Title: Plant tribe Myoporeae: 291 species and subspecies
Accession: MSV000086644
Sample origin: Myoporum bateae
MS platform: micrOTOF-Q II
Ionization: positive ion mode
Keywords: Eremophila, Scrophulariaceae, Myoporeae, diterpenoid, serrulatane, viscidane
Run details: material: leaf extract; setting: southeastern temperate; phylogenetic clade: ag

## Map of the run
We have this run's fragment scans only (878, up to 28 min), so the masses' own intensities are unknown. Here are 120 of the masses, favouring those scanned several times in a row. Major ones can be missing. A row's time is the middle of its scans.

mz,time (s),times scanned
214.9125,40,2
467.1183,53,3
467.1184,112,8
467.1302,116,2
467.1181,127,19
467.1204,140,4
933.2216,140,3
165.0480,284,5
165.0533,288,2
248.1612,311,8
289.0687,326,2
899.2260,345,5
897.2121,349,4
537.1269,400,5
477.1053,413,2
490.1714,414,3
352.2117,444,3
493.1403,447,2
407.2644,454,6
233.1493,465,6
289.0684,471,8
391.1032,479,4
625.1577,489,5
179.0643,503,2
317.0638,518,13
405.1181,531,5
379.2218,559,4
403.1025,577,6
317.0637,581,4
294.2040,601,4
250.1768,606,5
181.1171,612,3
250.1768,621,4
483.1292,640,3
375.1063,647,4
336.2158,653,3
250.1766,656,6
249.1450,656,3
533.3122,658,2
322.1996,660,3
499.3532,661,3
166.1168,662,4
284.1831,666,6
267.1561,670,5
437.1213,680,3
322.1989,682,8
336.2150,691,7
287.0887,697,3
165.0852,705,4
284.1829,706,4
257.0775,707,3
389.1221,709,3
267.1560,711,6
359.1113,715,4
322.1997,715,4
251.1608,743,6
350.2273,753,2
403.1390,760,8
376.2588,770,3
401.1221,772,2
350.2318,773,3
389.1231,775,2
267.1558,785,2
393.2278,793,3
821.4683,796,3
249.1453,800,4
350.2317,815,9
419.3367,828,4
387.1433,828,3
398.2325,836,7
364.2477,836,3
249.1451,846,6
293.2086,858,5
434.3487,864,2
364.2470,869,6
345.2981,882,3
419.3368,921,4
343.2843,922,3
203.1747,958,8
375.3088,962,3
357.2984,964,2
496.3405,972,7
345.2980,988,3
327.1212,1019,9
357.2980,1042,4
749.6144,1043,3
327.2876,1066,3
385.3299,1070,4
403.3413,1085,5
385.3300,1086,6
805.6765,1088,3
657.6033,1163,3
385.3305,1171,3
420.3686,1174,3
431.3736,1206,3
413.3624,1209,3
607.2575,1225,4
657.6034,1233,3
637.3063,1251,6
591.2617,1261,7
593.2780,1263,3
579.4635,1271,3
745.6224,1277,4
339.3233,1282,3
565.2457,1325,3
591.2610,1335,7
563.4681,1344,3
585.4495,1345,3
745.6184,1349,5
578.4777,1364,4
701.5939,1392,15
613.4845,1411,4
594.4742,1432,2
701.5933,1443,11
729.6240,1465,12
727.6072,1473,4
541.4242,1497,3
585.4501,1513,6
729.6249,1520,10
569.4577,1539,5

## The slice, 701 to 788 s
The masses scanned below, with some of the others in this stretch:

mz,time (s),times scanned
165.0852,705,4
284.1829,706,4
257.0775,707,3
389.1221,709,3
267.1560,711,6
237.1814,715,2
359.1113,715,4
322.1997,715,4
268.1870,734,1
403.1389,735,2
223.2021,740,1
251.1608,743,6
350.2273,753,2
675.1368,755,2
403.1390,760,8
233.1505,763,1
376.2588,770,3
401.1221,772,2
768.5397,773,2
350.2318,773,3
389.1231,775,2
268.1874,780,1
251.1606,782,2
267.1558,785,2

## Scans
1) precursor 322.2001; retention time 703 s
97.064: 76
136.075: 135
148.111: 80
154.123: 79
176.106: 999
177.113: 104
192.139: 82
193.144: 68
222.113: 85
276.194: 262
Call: The ion is C18H28NO4+. Estimated probability 0.99.
Fragment ions: 97.064 C6H9O+; 136.075 C8H10NO+; 148.111 C10H14N+; 154.123 C9H16NO+; 176.106 C11H14NO+; 192.139 C12H18NO+; 193.144 C9H21O4+; 222.113 C12H16NO3+; 276.194 C17H26NO2+

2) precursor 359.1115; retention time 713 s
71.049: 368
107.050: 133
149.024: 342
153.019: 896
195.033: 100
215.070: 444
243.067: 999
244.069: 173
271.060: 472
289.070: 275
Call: C19H19O7+; most likely C19H18O7 as [M+H]+. No structure assigned. Estimated probability 0.99.
Fragment ions: 71.049 C4H7O+; 107.050 C7H7O+; 149.024 C8H5O3+; 153.019 C7H5O4+; 215.070 C13H11O3+; 243.067 C14H11O4+; 271.060 C15H11O5+; 289.070 C15H13O6+

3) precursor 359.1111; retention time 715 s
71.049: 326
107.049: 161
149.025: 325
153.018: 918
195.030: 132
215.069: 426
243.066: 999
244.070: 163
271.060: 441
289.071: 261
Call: C19H19O7+; most likely C19H18O7 as [M+H]+. No structure assigned. Estimated probability 0.99. Likely class: Flavonoids.
Fragment ions: 71.049 C4H7O+; 107.049 C7H7O+; 149.025 C8H5O3+; 153.018 C7H5O4+; 195.030 C9H7O5+; 215.069 C13H11O3+; 243.066 C14H11O4+; 271.060 C15H11O5+; 289.071 C15H13O6+

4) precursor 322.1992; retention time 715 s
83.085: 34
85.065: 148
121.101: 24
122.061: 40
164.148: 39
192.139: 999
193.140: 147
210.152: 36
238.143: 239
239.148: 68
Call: The ion is C18H28NO4+. This scan alone may not settle the call. Estimated probability 0.94.
Fragment ions: 85.065 C5H9O+; 192.139 C12H18NO+; 238.143 C13H20NO3+

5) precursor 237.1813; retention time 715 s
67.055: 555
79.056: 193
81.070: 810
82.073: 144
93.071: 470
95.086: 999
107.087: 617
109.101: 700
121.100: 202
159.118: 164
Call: The ion is C15H25O2+. Estimated probability 1.00.
Fragment ions: 67.055 C5H7+; 79.056 C6H7+; 81.070 C6H9+; 93.071 C7H9+; 95.086 C7H11+; 107.087 C8H11+; 109.101 C8H13+; 121.100 C9H13+; 159.118 C12H15+

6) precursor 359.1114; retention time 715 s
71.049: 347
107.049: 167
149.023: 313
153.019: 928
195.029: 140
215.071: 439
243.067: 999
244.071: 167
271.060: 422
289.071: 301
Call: C19H19O7+; most likely C19H18O7 as [M+H]+. No structure assigned. Estimated probability 0.99.
Fragment ions: 71.049 C4H7O+; 107.049 C7H7O+; 149.023 C8H5O3+; 153.019 C7H5O4+; 195.029 C9H7O5+; 215.071 C13H11O3+; 243.067 C14H11O4+; 271.060 C15H11O5+; 289.071 C15H13O6+

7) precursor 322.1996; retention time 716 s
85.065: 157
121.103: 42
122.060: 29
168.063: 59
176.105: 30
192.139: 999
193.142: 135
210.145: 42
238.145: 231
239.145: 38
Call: Ranked ion formulas (unconfirmed): C18H28NO4+, score 0.90. If right, neutral C18H27NO4, [M+H]+. Assuming C18H28NO4+: fragment formulas: 238.145 C13H20NO3+, 192.139 C12H18NO+, 121.103 C9H13+, 85.065 C5H9O+.

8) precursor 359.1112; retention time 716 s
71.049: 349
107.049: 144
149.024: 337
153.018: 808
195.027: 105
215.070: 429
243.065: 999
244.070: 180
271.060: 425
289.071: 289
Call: C19H19O7+; most likely C19H18O7 as [M+H]+. No structure assigned. Estimated probability 0.99.
Fragment ions: 71.049 C4H7O+; 107.049 C7H7O+; 149.024 C8H5O3+; 153.018 C7H5O4+; 195.027 C9H7O5+; 215.070 C13H11O3+; 243.065 C14H11O4+; 271.060 C15H11O5+; 289.071 C15H13O6+

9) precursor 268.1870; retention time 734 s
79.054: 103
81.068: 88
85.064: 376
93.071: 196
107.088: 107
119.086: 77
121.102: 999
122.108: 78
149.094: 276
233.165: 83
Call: Ion formula probably C15H26NO3+. Estimated probability 0.66.
Fragment ions: 79.054 C6H7+; 85.064 C5H9O+; 93.071 C7H9+; 119.086 C9H11+; 121.102 C9H13+

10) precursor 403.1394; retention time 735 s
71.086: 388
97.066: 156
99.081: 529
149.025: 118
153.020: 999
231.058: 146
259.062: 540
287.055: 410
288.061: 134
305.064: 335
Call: C21H23O8+; most likely C21H22O8 as [M+H]+. No structure assigned. Estimated probability 0.96.
Fragment ions: 71.086 C5H11+; 97.066 C6H9O+; 99.081 C6H11O+; 149.025 C8H5O3+; 153.020 C7H5O4+; 259.062 C14H11O5+; 287.055 C15H11O6+; 305.064 C15H13O7+
Ranked candidates for C21H22O8 [M+H]+: CCCCCC(=O)OC1C(=O)c2c(O)cc(O)cc2OC1c1ccc(O)c(O)c1 (in silico) 0.18; other 0.82

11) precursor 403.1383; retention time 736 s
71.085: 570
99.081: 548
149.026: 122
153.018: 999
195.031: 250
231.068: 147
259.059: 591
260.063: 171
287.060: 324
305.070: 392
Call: C21H23O8+; most likely C21H22O8 as [M+H]+. No structure assigned. Estimated probability 0.96.
Fragment ions: 71.085 C5H11+; 99.081 C6H11O+; 153.018 C7H5O4+; 195.031 C9H7O5+; 231.068 C13H11O4+; 259.059 C14H11O5+; 305.070 C15H13O7+
Ranked candidates for C21H22O8 [M+H]+: CCCCCC(=O)OC1C(=O)c2c(O)cc(O)cc2OC1c1ccc(O)c(O)c1 (in silico) 0.18; other 0.82

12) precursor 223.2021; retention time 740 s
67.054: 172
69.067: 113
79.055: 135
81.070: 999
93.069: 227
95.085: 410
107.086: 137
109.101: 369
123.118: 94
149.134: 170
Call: C15H27O+; most likely C15H26O as [M+H]+. No structure assigned. Estimated probability 0.72.
Fragment ions: 67.054 C5H7+; 79.055 C6H7+; 81.070 C6H9+; 93.069 C7H9+; 95.085 C7H11+; 107.086 C8H11+; 109.101 C8H13+; 123.118 C9H15+; 149.134 C11H17+
Ranked candidates for C15H26O [M+H]+: nerolidol, C=CC(C)(O)CCC=C(C)CCC=C(C)C 0.11; Bisabolol, CC(C)=CCCC(C)(O)C1CC=C(C)CC1 0.09; other 0.80

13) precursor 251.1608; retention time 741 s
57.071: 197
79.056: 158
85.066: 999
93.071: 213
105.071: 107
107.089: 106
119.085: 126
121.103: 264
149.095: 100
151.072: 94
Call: Ion formula probably C15H23O3+. The call may need more than this one scan. Estimated probability 0.58.
Fragment ions: 57.071 C4H9+; 79.056 C6H7+; 85.066 C5H9O+; 93.071 C7H9+; 105.071 C8H9+; 119.085 C9H11+; 121.103 C9H13+; 149.095 C10H13O+

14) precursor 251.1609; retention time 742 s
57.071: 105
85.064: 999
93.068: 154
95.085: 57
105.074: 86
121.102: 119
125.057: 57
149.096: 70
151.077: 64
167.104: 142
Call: Ranked ion formulas (unconfirmed): C15H23O3+, score 0.21. By mass alone: 121.102 C9H13+, 57.071 C4H9+.

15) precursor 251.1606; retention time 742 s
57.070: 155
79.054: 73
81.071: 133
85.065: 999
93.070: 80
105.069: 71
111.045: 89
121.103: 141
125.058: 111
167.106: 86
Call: Ion formula probably C15H23O3+. The call may need more than this one scan. Estimated probability 0.62.
Fragment ions: 57.070 C4H9+; 79.054 C6H7+; 81.071 C6H9+; 85.065 C5H9O+; 93.070 C7H9+; 105.069 C8H9+; 111.045 C6H7O2+; 121.103 C9H13+; 167.106 C10H15O2+

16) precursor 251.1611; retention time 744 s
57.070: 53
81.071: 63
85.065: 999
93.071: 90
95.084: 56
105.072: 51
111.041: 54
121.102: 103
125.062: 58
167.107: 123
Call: Ranked ion formulas (unconfirmed): C15H23O3+, score 0.33. By mass alone: 93.071 C7H9+, 81.071 C6H9+, 57.070 C4H9+.

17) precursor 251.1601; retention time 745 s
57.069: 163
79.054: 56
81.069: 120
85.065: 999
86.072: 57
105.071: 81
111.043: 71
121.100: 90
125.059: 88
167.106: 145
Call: Ion formula probably C15H23O3+. The call may need more than this one scan. Estimated probability 0.54.
Fragment ions: 57.069 C4H9+; 79.054 C6H7+; 81.069 C6H9+; 85.065 C5H9O+; 105.071 C8H9+; 111.043 C6H7O2+; 121.100 C9H13+; 125.059 C7H9O2+; 167.106 C10H15O2+

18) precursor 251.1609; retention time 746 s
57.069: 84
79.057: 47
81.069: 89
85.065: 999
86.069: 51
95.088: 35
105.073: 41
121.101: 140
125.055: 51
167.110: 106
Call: Ranked ion formulas (unconfirmed): C15H23O3+, score 0.21. By mass alone: 57.069 C4H9+.

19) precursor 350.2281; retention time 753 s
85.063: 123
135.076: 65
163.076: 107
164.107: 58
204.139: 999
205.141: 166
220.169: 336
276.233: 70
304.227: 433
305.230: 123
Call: Mass differences fit CH2O2 to 304.227.

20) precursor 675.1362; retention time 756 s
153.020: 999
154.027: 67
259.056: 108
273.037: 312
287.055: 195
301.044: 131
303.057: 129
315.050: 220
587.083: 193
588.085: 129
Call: Ranked ion formulas (unconfirmed): C21H32N4O19P+, score 0.11.

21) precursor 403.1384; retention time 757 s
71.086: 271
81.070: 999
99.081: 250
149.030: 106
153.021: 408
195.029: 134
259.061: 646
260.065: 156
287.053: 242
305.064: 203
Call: C21H23O8+; most likely C21H22O8 as [M+H]+. No structure assigned. Estimated probability 0.95. Likely class: Flavonoids.
Fragment ions: 71.086 C5H11+; 81.070 C6H9+; 99.081 C6H11O+; 195.029 C9H7O5+; 259.061 C14H11O5+; 287.053 C15H11O6+; 305.064 C15H13O7+
Ranked candidates for C21H22O8 [M+H]+: CCCCCC(=O)OC1C(=O)c2c(O)cc(O)cc2OC1c1ccc(O)c(O)c1 (in silico) 0.18; other 0.82

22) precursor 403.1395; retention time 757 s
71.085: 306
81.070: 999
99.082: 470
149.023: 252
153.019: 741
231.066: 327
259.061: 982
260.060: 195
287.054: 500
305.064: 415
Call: C21H23O8+; most likely C21H22O8 as [M+H]+. No structure assigned. Estimated probability 0.97.
Fragment ions: 71.085 C5H11+; 81.070 C6H9+; 99.082 C6H11O+; 149.023 C8H5O3+; 153.019 C7H5O4+; 231.066 C13H11O4+; 259.061 C14H11O5+; 287.054 C15H11O6+; 305.064 C15H13O7+
Ranked candidates for C21H22O8 [M+H]+: CCCCCC(=O)OC1C(=O)c2c(O)cc(O)cc2OC1c1ccc(O)c(O)c1 (in silico) 0.18; other 0.82

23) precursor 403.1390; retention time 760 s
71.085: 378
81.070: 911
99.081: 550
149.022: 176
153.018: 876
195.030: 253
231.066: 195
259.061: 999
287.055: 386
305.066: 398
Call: C21H23O8+; most likely C21H22O8 as [M+H]+. No structure assigned. Estimated probability 0.97. Likely class: Flavonoids.
Fragment ions: 71.085 C5H11+; 81.070 C6H9+; 99.081 C6H11O+; 153.018 C7H5O4+; 195.030 C9H7O5+; 231.066 C13H11O4+; 259.061 C14H11O5+; 287.055 C15H11O6+; 305.066 C15H13O7+
Ranked candidates for C21H22O8 [M+H]+: CCCCCC(=O)OC1C(=O)c2c(O)cc(O)cc2OC1c1ccc(O)c(O)c1 (in silico) 0.18; other 0.82

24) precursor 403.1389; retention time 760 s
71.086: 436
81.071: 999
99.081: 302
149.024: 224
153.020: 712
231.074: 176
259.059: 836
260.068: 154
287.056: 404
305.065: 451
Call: C21H23O8+; most likely C21H22O8 as [M+H]+. No structure assigned. Estimated probability 0.97. Likely class: Flavonoids.
Fragment ions: 71.086 C5H11+; 81.071 C6H9+; 99.081 C6H11O+; 149.024 C8H5O3+; 153.020 C7H5O4+; 259.059 C14H11O5+; 287.056 C15H11O6+; 305.065 C15H13O7+
Ranked candidates for C21H22O8 [M+H]+: CCCCCC(=O)OC1C(=O)c2c(O)cc(O)cc2OC1c1ccc(O)c(O)c1 (in silico) 0.18; other 0.82

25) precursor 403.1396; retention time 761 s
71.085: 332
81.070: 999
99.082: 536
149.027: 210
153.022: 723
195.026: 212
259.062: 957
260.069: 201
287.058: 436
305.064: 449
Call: C21H23O8+; most likely C21H22O8 as [M+H]+. No structure assigned. Estimated probability 0.97. Likely class: Flavonoids.
Fragment ions: 71.085 C5H11+; 81.070 C6H9+; 99.082 C6H11O+; 259.062 C14H11O5+; 287.058 C15H11O6+; 305.064 C15H13O7+
Ranked candidates for C21H22O8 [M+H]+: CCCCCC(=O)OC1C(=O)c2c(O)cc(O)cc2OC1c1ccc(O)c(O)c1 (in silico) 0.18; other 0.82

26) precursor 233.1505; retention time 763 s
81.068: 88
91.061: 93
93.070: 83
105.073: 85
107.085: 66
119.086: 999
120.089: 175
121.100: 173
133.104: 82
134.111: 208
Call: Ranked ion formulas (unconfirmed): C15H21O2+, score 0.41; C13H22NaO2+, score 0.14.

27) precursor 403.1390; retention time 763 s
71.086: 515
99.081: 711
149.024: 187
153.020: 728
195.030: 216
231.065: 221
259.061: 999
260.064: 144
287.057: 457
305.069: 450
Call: C21H23O8+; most likely C21H22O8 as [M+H]+. No structure assigned. Estimated probability 0.97. Likely class: Flavonoids.
Fragment ions: 71.086 C5H11+; 99.081 C6H11O+; 149.024 C8H5O3+; 153.020 C7H5O4+; 195.030 C9H7O5+; 231.065 C13H11O4+; 259.061 C14H11O5+; 287.057 C15H11O6+; 305.069 C15H13O7+
Ranked candidates for C21H22O8 [M+H]+: CCCCCC(=O)OC1C(=O)c2c(O)cc(O)cc2OC1c1ccc(O)c(O)c1 (in silico) 0.18; other 0.82

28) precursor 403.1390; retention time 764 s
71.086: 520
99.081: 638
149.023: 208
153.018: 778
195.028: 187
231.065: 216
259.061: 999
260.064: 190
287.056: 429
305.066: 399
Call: C21H23O8+; most likely C21H22O8 as [M+H]+. No structure assigned. Estimated probability 0.96. Likely class: Flavonoids.
Fragment ions: 71.086 C5H11+; 99.081 C6H11O+; 149.023 C8H5O3+; 153.018 C7H5O4+; 195.028 C9H7O5+; 231.065 C13H11O4+; 259.061 C14H11O5+; 287.056 C15H11O6+; 305.066 C15H13O7+
Ranked candidates for C21H22O8 [M+H]+: CCCCCC(=O)OC1C(=O)c2c(O)cc(O)cc2OC1c1ccc(O)c(O)c1 (in silico) 0.18; other 0.82

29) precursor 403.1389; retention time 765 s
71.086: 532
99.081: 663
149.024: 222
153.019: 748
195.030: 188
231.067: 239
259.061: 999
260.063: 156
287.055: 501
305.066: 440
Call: C21H23O8+; most likely C21H22O8 as [M+H]+. No structure assigned. Estimated probability 0.97. Likely class: Flavonoids.
Fragment ions: 71.086 C5H11+; 99.081 C6H11O+; 149.024 C8H5O3+; 153.019 C7H5O4+; 195.030 C9H7O5+; 231.067 C13H11O4+; 259.061 C14H11O5+; 287.055 C15H11O6+; 305.066 C15H13O7+
Ranked candidates for C21H22O8 [M+H]+: CCCCCC(=O)OC1C(=O)c2c(O)cc(O)cc2OC1c1ccc(O)c(O)c1 (in silico) 0.18; other 0.82

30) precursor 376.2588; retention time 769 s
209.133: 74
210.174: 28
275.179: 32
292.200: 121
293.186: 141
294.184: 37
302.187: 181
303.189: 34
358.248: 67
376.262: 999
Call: [M+H]+ of C21H33N3O3, probably CC(C)(C)C(=O)Nc1cc(NC(=O)C(C)(C)C)cc(NC(=O)C(C)(C)C)c1. Estimated probability 0.75.
Fragment ions: 275.179 C16H23N2O2+; 292.200 C16H26N3O2+; 293.186 C16H25N2O3+; 302.187 C17H24N3O2+; 358.248 C21H32N3O2+; 376.262 C21H34N3O3+ (precursor)
Ranked candidates for C21H33N3O3 [M+H]+: CC(C)(C)C(=O)Nc1cc(NC(=O)C(C)(C)C)cc(NC(=O)C(C)(C)C)c1 0.75; other 0.25

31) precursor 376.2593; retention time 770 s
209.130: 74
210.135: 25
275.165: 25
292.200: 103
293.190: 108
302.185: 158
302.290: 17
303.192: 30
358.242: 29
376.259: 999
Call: [M+H]+ of C21H33N3O3, probably CC(C)(C)C(=O)Nc1cc(NC(=O)C(C)(C)C)cc(NC(=O)C(C)(C)C)c1. Estimated probability 0.74.
Fragment ions: 209.130 C11H17N2O2+; 275.165 C17H23O3+; 292.200 C16H26N3O2+; 302.185 C17H24N3O2+; 376.259 C21H34N3O3+ (precursor)
Ranked candidates for C21H33N3O3 [M+H]+: CC(C)(C)C(=O)Nc1cc(NC(=O)C(C)(C)C)cc(NC(=O)C(C)(C)C)c1 0.74; other 0.26

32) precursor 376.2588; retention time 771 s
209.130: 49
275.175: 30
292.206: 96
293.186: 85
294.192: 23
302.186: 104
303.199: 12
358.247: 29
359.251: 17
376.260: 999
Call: [M+H]+ of C21H33N3O3, probably CC(C)(C)C(=O)Nc1cc(NC(=O)C(C)(C)C)cc(NC(=O)C(C)(C)C)c1. Estimated probability 0.74.
Fragment ions: 209.130 C11H17N2O2+; 275.175 C16H23N2O2+; 293.186 C16H25N2O3+; 302.186 C17H24N3O2+; 303.199 C19H27O3+; 358.247 C21H32N3O2+; 376.260 C21H34N3O3+ (precursor)
Ranked candidates for C21H33N3O3 [M+H]+: CC(C)(C)C(=O)Nc1cc(NC(=O)C(C)(C)C)cc(NC(=O)C(C)(C)C)c1 0.74; other 0.26

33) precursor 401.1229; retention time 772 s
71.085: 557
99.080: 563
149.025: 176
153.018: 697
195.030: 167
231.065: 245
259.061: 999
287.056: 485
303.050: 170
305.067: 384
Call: Ranked ion formulas (unconfirmed): C22H17N4O4+, score 0.09. By mass alone: 71.085 C5H11+.

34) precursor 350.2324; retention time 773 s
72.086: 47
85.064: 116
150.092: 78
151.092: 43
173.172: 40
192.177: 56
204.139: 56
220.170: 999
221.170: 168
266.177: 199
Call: Ion formula probably C20H32NO4+. Estimated probability 0.75.
Fragment ions: 85.064 C5H9O+; 150.092 C9H12NO+; 192.177 C13H22N+; 204.139 C13H18NO+; 220.170 C14H22NO+; 266.177 C15H24NO3+

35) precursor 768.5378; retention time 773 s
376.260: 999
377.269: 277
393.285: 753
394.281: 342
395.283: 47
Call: Elutes with scan 30, and the two masses fit one molecule, C21H33N3O3, as [M+H]+ there and [2M+NH4]+ here. The ion is then C42H70N7O6+.

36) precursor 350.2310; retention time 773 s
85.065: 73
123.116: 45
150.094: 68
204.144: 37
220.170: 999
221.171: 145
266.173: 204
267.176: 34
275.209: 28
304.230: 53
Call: Ion formula probably C20H32NO4+. Estimated probability 0.75.
Fragment ions: 85.065 C5H9O+; 123.116 C9H15+; 220.170 C14H22NO+; 266.173 C15H24NO3+; 304.230 C19H30NO2+

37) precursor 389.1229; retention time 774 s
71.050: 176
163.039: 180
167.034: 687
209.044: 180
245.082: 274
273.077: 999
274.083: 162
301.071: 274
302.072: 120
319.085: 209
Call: C20H21O8+; most likely C20H20O8 as [M+H]+. No structure assigned. Estimated probability 0.94. Likely class: Flavonoids.
Fragment ions: 71.050 C4H7O+; 163.039 C9H7O3+; 167.034 C8H7O4+; 209.044 C10H9O5+; 245.082 C14H13O4+; 273.077 C15H13O5+; 301.071 C16H13O6+; 319.085 C16H15O7+
Ranked candidates for C20H20O8 [M+H]+: CCCC(=O)OC1C(=O)c2c(O)cc(OC)cc2OC1c1ccc(O)c(O)c1 (in silico) 0.07; COc1cc(O)c2c(c1)OC(c1ccc(O)c(O)c1)C(OC(=O)C(C)C)C2=O (in silico) 0.05; other 0.88

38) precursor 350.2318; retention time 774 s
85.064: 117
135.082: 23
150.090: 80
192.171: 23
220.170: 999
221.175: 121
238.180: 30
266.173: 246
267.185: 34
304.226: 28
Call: Ion formula probably C20H32NO4+. Estimated probability 0.75.
Fragment ions: 85.064 C5H9O+; 150.090 C9H12NO+; 220.170 C14H22NO+; 266.173 C15H24NO3+

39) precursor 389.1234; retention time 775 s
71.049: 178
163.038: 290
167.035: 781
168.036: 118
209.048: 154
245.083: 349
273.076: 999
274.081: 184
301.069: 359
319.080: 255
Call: C20H21O8+; most likely C20H20O8 as [M+H]+. No structure assigned. Estimated probability 0.95. Likely class: Flavonoids.
Fragment ions: 71.049 C4H7O+; 163.038 C9H7O3+; 167.035 C8H7O4+; 245.083 C14H13O4+; 273.076 C15H13O5+; 301.069 C16H13O6+; 319.080 C16H15O7+
Ranked candidates for C20H20O8 [M+H]+: CCCC(=O)OC1C(=O)c2c(O)cc(OC)cc2OC1c1ccc(O)c(O)c1 (in silico) 0.07; COc1cc(O)c2c(c1)OC(c1ccc(O)c(O)c1)C(OC(=O)C(C)C)C2=O (in silico) 0.05; other 0.88

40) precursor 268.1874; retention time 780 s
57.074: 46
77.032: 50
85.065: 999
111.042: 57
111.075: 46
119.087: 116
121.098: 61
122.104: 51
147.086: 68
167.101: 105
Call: Ranked ion formulas (unconfirmed): C15H26NO3+, score 0.32.

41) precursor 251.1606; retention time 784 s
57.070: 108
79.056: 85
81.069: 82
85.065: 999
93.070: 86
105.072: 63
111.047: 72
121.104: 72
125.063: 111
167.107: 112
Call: Ranked ion formulas (unconfirmed): C15H23O3+, score 0.17. By mass alone: 79.056 C6H7+, 57.070 C4H9+.

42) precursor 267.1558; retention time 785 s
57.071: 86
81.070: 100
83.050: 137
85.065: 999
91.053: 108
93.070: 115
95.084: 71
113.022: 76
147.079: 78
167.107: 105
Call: Ranked ion formulas (unconfirmed): C15H23O4+, score 0.21. By mass alone: 57.071 C4H9+.

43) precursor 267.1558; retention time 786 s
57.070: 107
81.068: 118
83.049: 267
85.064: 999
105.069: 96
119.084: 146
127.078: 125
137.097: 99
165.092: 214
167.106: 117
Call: Ranked ion formulas (unconfirmed): C15H23O4+, score 0.21. By mass alone: 57.070 C4H9+.

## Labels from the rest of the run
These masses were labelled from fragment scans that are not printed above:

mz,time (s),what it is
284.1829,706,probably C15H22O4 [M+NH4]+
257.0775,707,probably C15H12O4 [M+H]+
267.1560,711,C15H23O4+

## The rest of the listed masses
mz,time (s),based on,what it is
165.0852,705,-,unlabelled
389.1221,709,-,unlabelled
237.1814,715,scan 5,C15H25O2+
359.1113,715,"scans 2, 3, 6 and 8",probably C19H18O7 [M+H]+
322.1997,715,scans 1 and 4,C18H28NO4+
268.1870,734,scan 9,tentatively C15H26NO3+
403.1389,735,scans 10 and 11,probably C21H22O8 [M+H]+
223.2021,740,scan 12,probably C15H26O [M+H]+
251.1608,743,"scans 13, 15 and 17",tentatively C15H23O3+
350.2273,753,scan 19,unlabelled
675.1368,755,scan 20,unlabelled
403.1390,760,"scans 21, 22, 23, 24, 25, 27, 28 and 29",probably C21H22O8 [M+H]+
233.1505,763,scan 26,unlabelled
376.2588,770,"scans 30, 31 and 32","likely CC(C)(C)C(=O)Nc1cc(NC(=O)C(C)(C)C)cc(NC(=O)C(C)(C)C)c1, C21H33N3O3 [M+H]+, usually a lab contaminant"
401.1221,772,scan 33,unlabelled
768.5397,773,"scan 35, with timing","probably [2M+NH4]+ of the molecule that gives 376.2588 (C21H33N3O3), usually a lab contaminant"
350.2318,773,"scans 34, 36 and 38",tentatively C20H32NO4+
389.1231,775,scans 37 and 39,probably C20H20O8 [M+H]+
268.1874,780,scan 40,unlabelled
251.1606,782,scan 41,unlabelled
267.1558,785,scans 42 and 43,unlabelled

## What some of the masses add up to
- At 770 s, 2 masses probably come from one molecule, likely CC(C)(C)C(=O)Nc1cc(NC(=O)C(C)(C)C)cc(NC(=O)C(C)(C)C)c1 (C21H33N3O3), usually a lab contaminant: 376.2588 [M+H]+ and 768.5397 [2M+NH4]+.